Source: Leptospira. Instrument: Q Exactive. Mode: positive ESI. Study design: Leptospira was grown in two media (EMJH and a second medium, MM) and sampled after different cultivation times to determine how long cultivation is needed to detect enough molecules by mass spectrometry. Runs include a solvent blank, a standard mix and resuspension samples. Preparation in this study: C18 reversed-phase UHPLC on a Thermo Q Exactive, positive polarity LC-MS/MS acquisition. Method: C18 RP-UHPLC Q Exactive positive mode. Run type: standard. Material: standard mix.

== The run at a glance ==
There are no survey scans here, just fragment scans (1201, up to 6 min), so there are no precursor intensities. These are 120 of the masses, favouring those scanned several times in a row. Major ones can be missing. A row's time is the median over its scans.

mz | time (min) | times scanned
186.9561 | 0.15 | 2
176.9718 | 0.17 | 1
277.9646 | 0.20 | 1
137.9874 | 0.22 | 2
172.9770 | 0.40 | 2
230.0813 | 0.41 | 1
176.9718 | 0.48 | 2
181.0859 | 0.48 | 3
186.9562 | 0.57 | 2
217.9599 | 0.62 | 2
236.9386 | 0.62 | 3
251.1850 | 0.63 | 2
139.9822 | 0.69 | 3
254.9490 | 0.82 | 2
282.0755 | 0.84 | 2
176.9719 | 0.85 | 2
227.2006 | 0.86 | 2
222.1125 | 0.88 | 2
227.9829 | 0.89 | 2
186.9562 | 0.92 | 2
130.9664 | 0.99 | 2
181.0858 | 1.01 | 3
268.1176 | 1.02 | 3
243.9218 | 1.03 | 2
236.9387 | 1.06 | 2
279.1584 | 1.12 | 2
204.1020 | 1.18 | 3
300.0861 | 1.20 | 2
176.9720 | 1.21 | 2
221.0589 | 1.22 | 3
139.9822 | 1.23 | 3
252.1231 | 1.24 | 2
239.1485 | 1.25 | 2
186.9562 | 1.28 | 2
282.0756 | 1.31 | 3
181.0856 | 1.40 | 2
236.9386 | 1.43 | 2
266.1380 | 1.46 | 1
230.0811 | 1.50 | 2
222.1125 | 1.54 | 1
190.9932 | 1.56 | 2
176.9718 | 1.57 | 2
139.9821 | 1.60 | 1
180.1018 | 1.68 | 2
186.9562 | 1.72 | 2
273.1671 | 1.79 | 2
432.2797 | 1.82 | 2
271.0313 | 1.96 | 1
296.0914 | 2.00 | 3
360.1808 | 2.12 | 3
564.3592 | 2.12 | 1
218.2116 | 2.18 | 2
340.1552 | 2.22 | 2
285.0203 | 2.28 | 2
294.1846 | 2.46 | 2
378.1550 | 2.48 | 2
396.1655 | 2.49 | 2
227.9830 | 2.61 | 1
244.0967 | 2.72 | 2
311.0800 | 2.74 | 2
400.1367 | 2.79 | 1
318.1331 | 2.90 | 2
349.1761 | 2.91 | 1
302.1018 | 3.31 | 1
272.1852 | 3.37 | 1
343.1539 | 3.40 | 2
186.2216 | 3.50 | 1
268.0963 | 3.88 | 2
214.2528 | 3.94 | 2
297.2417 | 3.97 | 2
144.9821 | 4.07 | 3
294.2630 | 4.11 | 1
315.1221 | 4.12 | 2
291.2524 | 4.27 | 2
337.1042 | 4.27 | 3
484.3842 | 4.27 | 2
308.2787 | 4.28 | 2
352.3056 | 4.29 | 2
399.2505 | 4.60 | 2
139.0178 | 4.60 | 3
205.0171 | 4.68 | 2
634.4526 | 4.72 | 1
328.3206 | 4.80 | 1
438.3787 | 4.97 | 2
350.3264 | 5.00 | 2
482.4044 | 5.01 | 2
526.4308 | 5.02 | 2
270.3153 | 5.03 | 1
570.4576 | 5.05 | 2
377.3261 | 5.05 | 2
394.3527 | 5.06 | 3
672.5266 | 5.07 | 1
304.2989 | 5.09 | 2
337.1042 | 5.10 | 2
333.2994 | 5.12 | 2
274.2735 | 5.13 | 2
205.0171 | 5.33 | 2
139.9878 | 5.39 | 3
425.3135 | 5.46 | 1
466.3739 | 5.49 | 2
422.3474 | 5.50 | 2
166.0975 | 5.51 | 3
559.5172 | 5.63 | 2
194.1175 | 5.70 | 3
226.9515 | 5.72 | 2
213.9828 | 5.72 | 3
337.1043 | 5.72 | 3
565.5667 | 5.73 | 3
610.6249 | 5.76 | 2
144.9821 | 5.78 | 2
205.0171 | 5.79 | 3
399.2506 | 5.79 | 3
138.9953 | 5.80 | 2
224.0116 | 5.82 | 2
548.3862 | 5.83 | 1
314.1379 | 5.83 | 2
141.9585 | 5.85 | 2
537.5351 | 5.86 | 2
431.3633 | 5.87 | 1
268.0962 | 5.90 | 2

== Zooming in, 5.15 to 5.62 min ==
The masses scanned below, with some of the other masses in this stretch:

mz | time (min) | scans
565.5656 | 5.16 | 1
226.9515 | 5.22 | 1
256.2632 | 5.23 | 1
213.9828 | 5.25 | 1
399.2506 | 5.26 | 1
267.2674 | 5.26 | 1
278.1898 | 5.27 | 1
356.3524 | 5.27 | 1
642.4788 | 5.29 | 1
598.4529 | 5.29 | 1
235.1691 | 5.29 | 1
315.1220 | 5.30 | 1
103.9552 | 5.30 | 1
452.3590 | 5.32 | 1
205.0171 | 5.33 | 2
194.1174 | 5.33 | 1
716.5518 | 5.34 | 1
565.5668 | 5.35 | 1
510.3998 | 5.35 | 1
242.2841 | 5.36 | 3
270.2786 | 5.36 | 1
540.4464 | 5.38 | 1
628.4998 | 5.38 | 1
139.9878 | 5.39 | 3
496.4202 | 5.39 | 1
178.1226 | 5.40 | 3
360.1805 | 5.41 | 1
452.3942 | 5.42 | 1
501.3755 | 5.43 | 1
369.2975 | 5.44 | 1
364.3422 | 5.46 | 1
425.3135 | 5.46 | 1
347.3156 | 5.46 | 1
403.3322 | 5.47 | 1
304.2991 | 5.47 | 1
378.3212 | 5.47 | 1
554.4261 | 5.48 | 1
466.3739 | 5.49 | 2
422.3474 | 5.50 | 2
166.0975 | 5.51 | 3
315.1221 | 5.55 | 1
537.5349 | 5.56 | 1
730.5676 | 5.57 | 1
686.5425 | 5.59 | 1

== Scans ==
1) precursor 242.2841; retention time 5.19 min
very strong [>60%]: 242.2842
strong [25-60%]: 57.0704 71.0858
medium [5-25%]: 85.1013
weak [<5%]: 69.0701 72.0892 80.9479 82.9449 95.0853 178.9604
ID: Composition C16H36N+; not identified further. (p = 1.00).
Peaks: 242.2842: C16H36N+ (precursor); 85.1013: C6H13+; 71.0858: C5H11+; 57.0704: C4H9+

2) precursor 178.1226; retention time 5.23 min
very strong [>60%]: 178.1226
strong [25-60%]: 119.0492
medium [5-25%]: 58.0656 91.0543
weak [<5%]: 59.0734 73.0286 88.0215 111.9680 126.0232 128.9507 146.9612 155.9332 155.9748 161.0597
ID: Composition C11H16NO+; not identified further. (p = 1.00).
Structure candidates for C11H16NO [M]+, most likely first: (3-formylphenyl)methyl-trimethylazanium, C[N+](C)(C)Cc1cccc(C=O)c1 0.34; (2-formylphenyl)methyl-trimethylazanium, C[N+](C)(C)Cc1ccccc1C=O 0.27; trimethyl(phenacyl)azanium, C[N+](C)(C)CC(=O)c1ccccc1 0.16; (4-formylphenyl)methyl-trimethylazanium, C[N+](C)(C)Cc1ccc(C=O)cc1 0.04; something else 0.19
Peaks: 178.1226: C11H16NO+ (precursor); 119.0492: C8H7O+ loss of C3H9N; 91.0543: C7H7+ loss of C4H9NO; 58.0656: C3H8N+

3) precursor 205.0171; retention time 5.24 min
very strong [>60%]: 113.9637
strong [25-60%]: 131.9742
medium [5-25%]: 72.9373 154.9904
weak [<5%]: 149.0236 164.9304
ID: Likely inorganic or metal-containing ion. (p = 0.80)

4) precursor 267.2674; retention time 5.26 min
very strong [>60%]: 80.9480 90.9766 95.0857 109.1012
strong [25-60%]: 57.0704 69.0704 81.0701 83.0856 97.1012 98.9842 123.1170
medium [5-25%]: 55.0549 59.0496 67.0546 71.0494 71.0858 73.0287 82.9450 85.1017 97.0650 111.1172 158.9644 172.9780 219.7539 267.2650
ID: Tentatively the lipid FOH 18:2 (C18H34O, [M+H]+). (p = 0.51).
Peaks: 123.1170: C9H15+; 111.1172: C8H15+; 109.1012: C8H13+; 97.1012: C7H13+; 97.0650: C6H9O+; 95.0857: C7H11+; 85.1017: C6H13+; 83.0856: C6H11+; 81.0701: C6H9+; 71.0858: C5H11+; 71.0494: C4H7O+; 69.0704: C5H9+; 67.0546: C5H7+; 59.0496: C3H7O+; 57.0704: C4H9+; 55.0549: C4H7+

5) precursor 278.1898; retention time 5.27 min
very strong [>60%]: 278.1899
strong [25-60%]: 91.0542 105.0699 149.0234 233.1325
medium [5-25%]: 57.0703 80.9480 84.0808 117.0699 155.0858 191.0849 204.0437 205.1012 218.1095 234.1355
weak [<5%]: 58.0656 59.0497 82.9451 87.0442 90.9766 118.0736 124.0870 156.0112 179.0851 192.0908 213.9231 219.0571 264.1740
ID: Composition C20H24N+; not identified further. (p = 1.00). Likely class: Dibenzocycloheptenes.
Peaks: 278.1899: C20H24N+ (precursor); 264.1740: C19H22N+ loss of CH2; 233.1325: C18H17+ loss of C2H7N; 218.1095: C17H14+•; 205.1012: C16H13+ loss of C4H11N; 191.0849: C15H11+ loss of C5H13N; 179.0851: C14H11+ loss of C6H13N; 155.0858: C12H11+; 117.0699: C9H9+; 105.0699: C8H9+; 91.0542: C7H7+; 84.0808: C5H10N+; 58.0656: C3H8N+; 57.0703: C4H9+

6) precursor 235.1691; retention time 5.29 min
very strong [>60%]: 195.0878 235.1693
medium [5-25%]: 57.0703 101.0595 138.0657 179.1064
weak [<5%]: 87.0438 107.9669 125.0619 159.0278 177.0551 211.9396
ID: Composition C15H23O2+; not identified further.

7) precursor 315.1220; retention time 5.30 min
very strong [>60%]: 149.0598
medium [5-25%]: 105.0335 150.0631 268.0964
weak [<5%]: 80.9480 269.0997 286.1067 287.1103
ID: Likely Diethylene glycol dibenzoate, O=C(OCCOCCOC(=O)c1ccccc1)c1ccccc1 or a close isomer (C18H18O5, [M+H]+). (p = 0.88).
Structure candidates for C18H18O5 [M+H]+, most likely first: Diethylene glycol dibenzoate, O=C(OCCOCCOC(=O)c1ccccc1)c1ccccc1 0.42; something else 0.58
Peaks: 149.0598: C9H9O2+; 105.0335: C7H5O+

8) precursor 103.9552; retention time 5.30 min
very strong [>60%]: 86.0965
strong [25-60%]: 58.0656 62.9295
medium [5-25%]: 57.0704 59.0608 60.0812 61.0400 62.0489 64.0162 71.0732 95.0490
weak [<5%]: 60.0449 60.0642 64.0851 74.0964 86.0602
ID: No annotation.

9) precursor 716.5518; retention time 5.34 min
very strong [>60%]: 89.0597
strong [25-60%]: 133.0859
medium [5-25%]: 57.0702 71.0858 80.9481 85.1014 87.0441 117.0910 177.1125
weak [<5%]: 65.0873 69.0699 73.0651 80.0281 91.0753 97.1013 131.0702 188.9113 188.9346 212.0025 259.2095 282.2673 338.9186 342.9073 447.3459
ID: Tentatively CCCCCCCCCCCCCCOCCOCCOCCOCCOCCOCCOCCOCCOCCOCCOCCO or a related isomer (C36H74O12, [M+NH4]+). (p = 0.56). Likely class: Organooxygen compounds.
Peaks: 177.1125: C8H17O4+; 133.0859: C6H13O3+; 117.0910: C6H13O2+; 97.1013: C7H13+; 89.0597: C4H9O2+; 87.0441: C4H7O2+; 85.1014: C6H13+; 71.0858: C5H11+; 57.0702: C4H9+

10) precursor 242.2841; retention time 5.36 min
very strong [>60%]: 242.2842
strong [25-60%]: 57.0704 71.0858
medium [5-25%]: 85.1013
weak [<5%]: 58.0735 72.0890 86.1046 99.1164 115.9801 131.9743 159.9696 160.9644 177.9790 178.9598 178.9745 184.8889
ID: Composition C16H36N+; not identified further. Possibly formed in the source. (p = 1.00).
Peaks: 242.2842: C16H36N+ (precursor); 85.1013: C6H13+; 71.0858: C5H11+; 57.0704: C4H9+

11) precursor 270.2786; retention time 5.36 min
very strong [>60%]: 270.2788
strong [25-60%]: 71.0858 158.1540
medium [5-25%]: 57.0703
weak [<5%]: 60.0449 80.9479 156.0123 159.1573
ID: Ion C17H36NO+, likely [M+H]+ of C17H35NO; structure open. (p = 0.97).
Structure candidates for C17H35NO [M+H]+, most likely first: N,N-bis(2-ethylhexyl)formamide, CCCCC(CC)CN(C=O)CC(CC)CCCC 0.28; N,N-dioctylformamide, CCCCCCCCN(C=O)CCCCCCCC 0.06; N-octylnonanamide, CCCCCCCCNC(=O)CCCCCCCC 0.04; something else 0.62
Peaks: 270.2788: C17H36NO+ (precursor); 158.1540: C9H20NO+; 71.0858: C5H11+; 57.0703: C4H9+

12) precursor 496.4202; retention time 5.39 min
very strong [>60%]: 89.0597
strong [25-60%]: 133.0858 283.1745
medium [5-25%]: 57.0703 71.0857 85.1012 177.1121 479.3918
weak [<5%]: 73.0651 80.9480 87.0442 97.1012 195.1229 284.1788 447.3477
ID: Tentatively 3,6,9,12,15,18-Hexaoxadotriacontan-1-ol, CCCCCCCCCCCCCCOCCOCCOCCOCCOCCOCCO or a related isomer (C26H54O7, [M+NH4]+). (p = 0.59). Likely class: Organooxygen compounds.
Peaks: 479.3918: C26H55O7+ loss of NH3; 283.1745: C12H27O7+; 195.1229: C8H19O5+; 85.1012: C6H13+; 71.0857: C5H11+; 57.0703: C4H9+

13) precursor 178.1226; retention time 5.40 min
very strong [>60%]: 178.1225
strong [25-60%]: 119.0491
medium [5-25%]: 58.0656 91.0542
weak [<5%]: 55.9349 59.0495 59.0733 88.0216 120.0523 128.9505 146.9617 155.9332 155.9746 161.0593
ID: Composition C11H16NO+; not identified further. (p = 1.00).
Structure candidates for C11H16NO [M]+, most likely first: (3-formylphenyl)methyl-trimethylazanium, C[N+](C)(C)Cc1cccc(C=O)c1 0.34; (2-formylphenyl)methyl-trimethylazanium, C[N+](C)(C)Cc1ccccc1C=O 0.27; trimethyl(phenacyl)azanium, C[N+](C)(C)CC(=O)c1ccccc1 0.16; (4-formylphenyl)methyl-trimethylazanium, C[N+](C)(C)Cc1ccc(C=O)cc1 0.04; something else 0.19
Peaks: 178.1225: C11H16NO+ (precursor); 119.0491: C8H7O+ loss of C3H9N; 91.0542: C7H7+ loss of C4H9NO; 58.0656: C3H8N+

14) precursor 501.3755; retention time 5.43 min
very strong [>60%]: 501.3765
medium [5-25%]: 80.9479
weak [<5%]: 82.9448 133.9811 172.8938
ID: Elutes with scan 12, and the two masses fit one molecule, C26H54O7, as [M+NH4]+ there and [M+Na]+ here. The ion is then C26H54NaO7+.

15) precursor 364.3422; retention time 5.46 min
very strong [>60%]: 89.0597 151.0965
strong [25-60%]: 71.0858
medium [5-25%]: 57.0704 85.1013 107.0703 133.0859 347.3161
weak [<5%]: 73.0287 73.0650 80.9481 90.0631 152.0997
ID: Tentatively 2-[2-(2-tetradecoxyethoxy)ethoxy]ethanol, CCCCCCCCCCCCCCOCCOCCOCCO or a related isomer (C20H42O4, [M+NH4]+). (p = 0.59). Likely class: Organooxygen compounds.
Peaks: 347.3161: C20H43O4+ loss of NH3; 151.0965: C6H15O4+; 107.0703: C4H11O3+; 85.1013: C6H13+; 71.0858: C5H11+; 57.0704: C4H9+

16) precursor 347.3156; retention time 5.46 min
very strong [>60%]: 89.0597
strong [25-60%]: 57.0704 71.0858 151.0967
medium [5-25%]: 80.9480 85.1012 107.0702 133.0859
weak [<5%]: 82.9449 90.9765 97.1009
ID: Elutes with scan 15, and together they fit one molecule, C20H42O4, as [M+NH4]+ there and [M+H]+ here. Likely 2-[2-(2-tetradecoxyethoxy)ethoxy]ethanol, CCCCCCCCCCCCCCOCCOCCOCCO or a close isomer (C20H42O4, [M+H]+). (p = 0.71).
Peaks: 151.0967: C6H15O4+; 107.0702: C4H11O3+; 85.1012: C6H13+; 71.0858: C5H11+; 57.0704: C4H9+

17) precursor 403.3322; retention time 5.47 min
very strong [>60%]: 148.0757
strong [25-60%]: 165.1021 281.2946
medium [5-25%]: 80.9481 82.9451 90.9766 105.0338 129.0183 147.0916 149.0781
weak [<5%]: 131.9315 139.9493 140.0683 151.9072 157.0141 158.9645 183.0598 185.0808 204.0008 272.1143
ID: Fragments with one fitting formula: 147.0916 C9H11N2+. Candidate ion formulas, none certain: C25H43N2O2+ 0.37.

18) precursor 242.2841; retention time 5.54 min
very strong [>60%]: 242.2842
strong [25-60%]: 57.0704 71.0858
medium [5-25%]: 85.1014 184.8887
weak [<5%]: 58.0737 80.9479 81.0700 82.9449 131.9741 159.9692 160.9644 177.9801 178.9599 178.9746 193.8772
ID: Composition C16H36N+; not identified further. (p = 1.00). Likely class: Organonitrogen compounds.
Peaks: 242.2842: C16H36N+ (precursor); 85.1014: C6H13+; 71.0858: C5H11+; 57.0704: C4H9+

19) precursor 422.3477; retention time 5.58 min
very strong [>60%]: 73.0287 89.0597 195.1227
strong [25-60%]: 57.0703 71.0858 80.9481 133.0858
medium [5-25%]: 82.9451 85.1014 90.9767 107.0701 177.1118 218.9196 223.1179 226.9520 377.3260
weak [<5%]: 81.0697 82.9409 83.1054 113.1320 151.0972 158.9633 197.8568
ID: Ion C22H48NO6+, likely [M+NH4]+ of C22H44O6; structure open. (p = 0.93).
Peaks: 377.3260: C21H45O5+ loss of CH3NO; 223.1179: C9H19O6+; 195.1227: C8H19O5+; 151.0972: C6H15O4+; 107.0701: C4H11O3+; 85.1014: C6H13+; 73.0287: C3H5O2+; 71.0858: C5H11+; 57.0703: C4H9+

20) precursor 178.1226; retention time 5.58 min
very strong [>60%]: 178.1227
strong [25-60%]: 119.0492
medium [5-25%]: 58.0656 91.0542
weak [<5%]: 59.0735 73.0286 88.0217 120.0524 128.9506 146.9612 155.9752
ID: Composition C11H16NO+; not identified further. (p = 1.00).
Structure candidates for C11H16NO [M]+, most likely first: (3-formylphenyl)methyl-trimethylazanium, C[N+](C)(C)Cc1cccc(C=O)c1 0.34; (2-formylphenyl)methyl-trimethylazanium, C[N+](C)(C)Cc1ccccc1C=O 0.27; trimethyl(phenacyl)azanium, C[N+](C)(C)CC(=O)c1ccccc1 0.16; (4-formylphenyl)methyl-trimethylazanium, C[N+](C)(C)Cc1ccc(C=O)cc1 0.04; something else 0.19
Peaks: 178.1227: C11H16NO+ (precursor); 119.0492: C8H7O+ loss of C3H9N; 91.0542: C7H7+ loss of C4H9NO; 58.0656: C3H8N+

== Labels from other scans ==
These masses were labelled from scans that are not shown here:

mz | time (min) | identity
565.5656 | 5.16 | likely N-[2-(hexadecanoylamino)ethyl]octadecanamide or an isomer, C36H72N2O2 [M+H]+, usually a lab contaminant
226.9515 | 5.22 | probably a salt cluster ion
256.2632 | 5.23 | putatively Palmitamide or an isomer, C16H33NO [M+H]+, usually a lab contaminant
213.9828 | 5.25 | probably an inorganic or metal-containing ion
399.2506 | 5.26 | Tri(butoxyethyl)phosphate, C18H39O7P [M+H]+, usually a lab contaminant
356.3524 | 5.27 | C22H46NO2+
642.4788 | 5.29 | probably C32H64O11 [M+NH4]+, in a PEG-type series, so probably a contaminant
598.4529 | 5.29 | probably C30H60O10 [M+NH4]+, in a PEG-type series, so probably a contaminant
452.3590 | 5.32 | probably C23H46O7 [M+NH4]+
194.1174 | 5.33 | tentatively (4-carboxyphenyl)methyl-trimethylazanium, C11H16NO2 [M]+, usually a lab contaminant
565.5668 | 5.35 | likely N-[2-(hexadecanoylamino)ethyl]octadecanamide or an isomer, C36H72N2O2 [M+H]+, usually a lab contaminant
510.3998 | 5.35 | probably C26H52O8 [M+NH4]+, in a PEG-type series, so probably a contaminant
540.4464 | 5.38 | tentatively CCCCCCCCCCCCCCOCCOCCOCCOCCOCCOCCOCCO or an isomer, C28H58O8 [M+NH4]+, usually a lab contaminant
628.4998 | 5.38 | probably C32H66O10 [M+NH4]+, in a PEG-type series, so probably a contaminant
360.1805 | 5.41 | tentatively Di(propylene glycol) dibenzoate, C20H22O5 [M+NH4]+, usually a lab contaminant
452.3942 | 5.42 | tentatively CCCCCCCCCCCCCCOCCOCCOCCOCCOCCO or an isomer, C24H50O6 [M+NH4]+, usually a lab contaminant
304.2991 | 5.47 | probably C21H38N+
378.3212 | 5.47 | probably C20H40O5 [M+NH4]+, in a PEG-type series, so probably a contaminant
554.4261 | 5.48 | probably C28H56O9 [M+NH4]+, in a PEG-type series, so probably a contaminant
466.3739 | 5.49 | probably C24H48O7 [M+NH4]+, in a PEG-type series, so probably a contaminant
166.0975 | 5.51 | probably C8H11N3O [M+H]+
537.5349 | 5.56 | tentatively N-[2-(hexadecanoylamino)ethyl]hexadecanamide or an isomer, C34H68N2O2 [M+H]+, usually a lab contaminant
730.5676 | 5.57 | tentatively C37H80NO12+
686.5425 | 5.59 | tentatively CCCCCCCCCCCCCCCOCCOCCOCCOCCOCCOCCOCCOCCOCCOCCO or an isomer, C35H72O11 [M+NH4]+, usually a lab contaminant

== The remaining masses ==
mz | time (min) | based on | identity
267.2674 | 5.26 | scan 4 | tentatively FOH 18:2, C18H34O [M+H]+
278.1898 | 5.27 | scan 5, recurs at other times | C20H24N+ (perhaps background, or a peak's tail)
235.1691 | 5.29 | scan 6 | probably C15H23O2+
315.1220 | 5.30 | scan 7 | likely Diethylene glycol dibenzoate or an isomer, C18H18O5 [M+H]+, usually a lab contaminant
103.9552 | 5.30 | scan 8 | unlabelled
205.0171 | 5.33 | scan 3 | probably an inorganic or metal-containing ion
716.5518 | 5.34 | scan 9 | tentatively CCCCCCCCCCCCCCOCCOCCOCCOCCOCCOCCOCCOCCOCCOCCOCCO or an isomer, C36H74O12 [M+NH4]+, usually a lab contaminant
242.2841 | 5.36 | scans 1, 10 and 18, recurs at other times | C16H36N+ (perhaps background, or a peak's tail)
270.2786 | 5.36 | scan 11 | probably C17H35NO [M+H]+
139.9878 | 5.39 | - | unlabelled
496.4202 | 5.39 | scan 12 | tentatively 3,6,9,12,15,18-Hexaoxadotriacontan-1-ol or an isomer, C26H54O7 [M+NH4]+, usually a lab contaminant
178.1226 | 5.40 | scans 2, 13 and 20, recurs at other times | C11H16NO+ (perhaps background, or a peak's tail)
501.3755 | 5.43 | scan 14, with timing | probably [M+Na]+ of the molecule that gives 496.4202 (tentatively 3,6,9,12,15,18-Hexaoxadotriacontan-1-ol or an isomer), usually a lab contaminant
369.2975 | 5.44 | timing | probably [M+Na]+ of the molecule that gives 347.3156 (likely 2-[2-(2-tetradecoxyethoxy)ethoxy]ethanol or an isomer), usually a lab contaminant
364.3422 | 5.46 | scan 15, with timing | probably [M+NH4]+ of the molecule that gives 347.3156 (likely 2-[2-(2-tetradecoxyethoxy)ethoxy]ethanol or an isomer), usually a lab contaminant
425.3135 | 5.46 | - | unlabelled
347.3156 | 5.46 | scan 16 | likely 2-[2-(2-tetradecoxyethoxy)ethoxy]ethanol or an isomer, C20H42O4 [M+H]+, usually a lab contaminant
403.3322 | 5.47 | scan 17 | unlabelled
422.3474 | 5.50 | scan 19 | probably C22H44O6 [M+NH4]+, in a PEG-type series, so probably a contaminant
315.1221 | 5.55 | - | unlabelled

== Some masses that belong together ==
- At 5.39 min, 2 masses probably come from one molecule, tentatively 3,6,9,12,15,18-Hexaoxadotriacontan-1-ol or an isomer (C26H54O7), usually a lab contaminant: 496.4202 [M+NH4]+ and 501.3755 [M+Na]+.
- At 5.46 min, 3 masses probably come from one molecule, likely 2-[2-(2-tetradecoxyethoxy)ethoxy]ethanol or an isomer (C20H42O4), usually a lab contaminant: 347.3156 [M+H]+, 369.2975 [M+Na]+ and 364.3422 [M+NH4]+.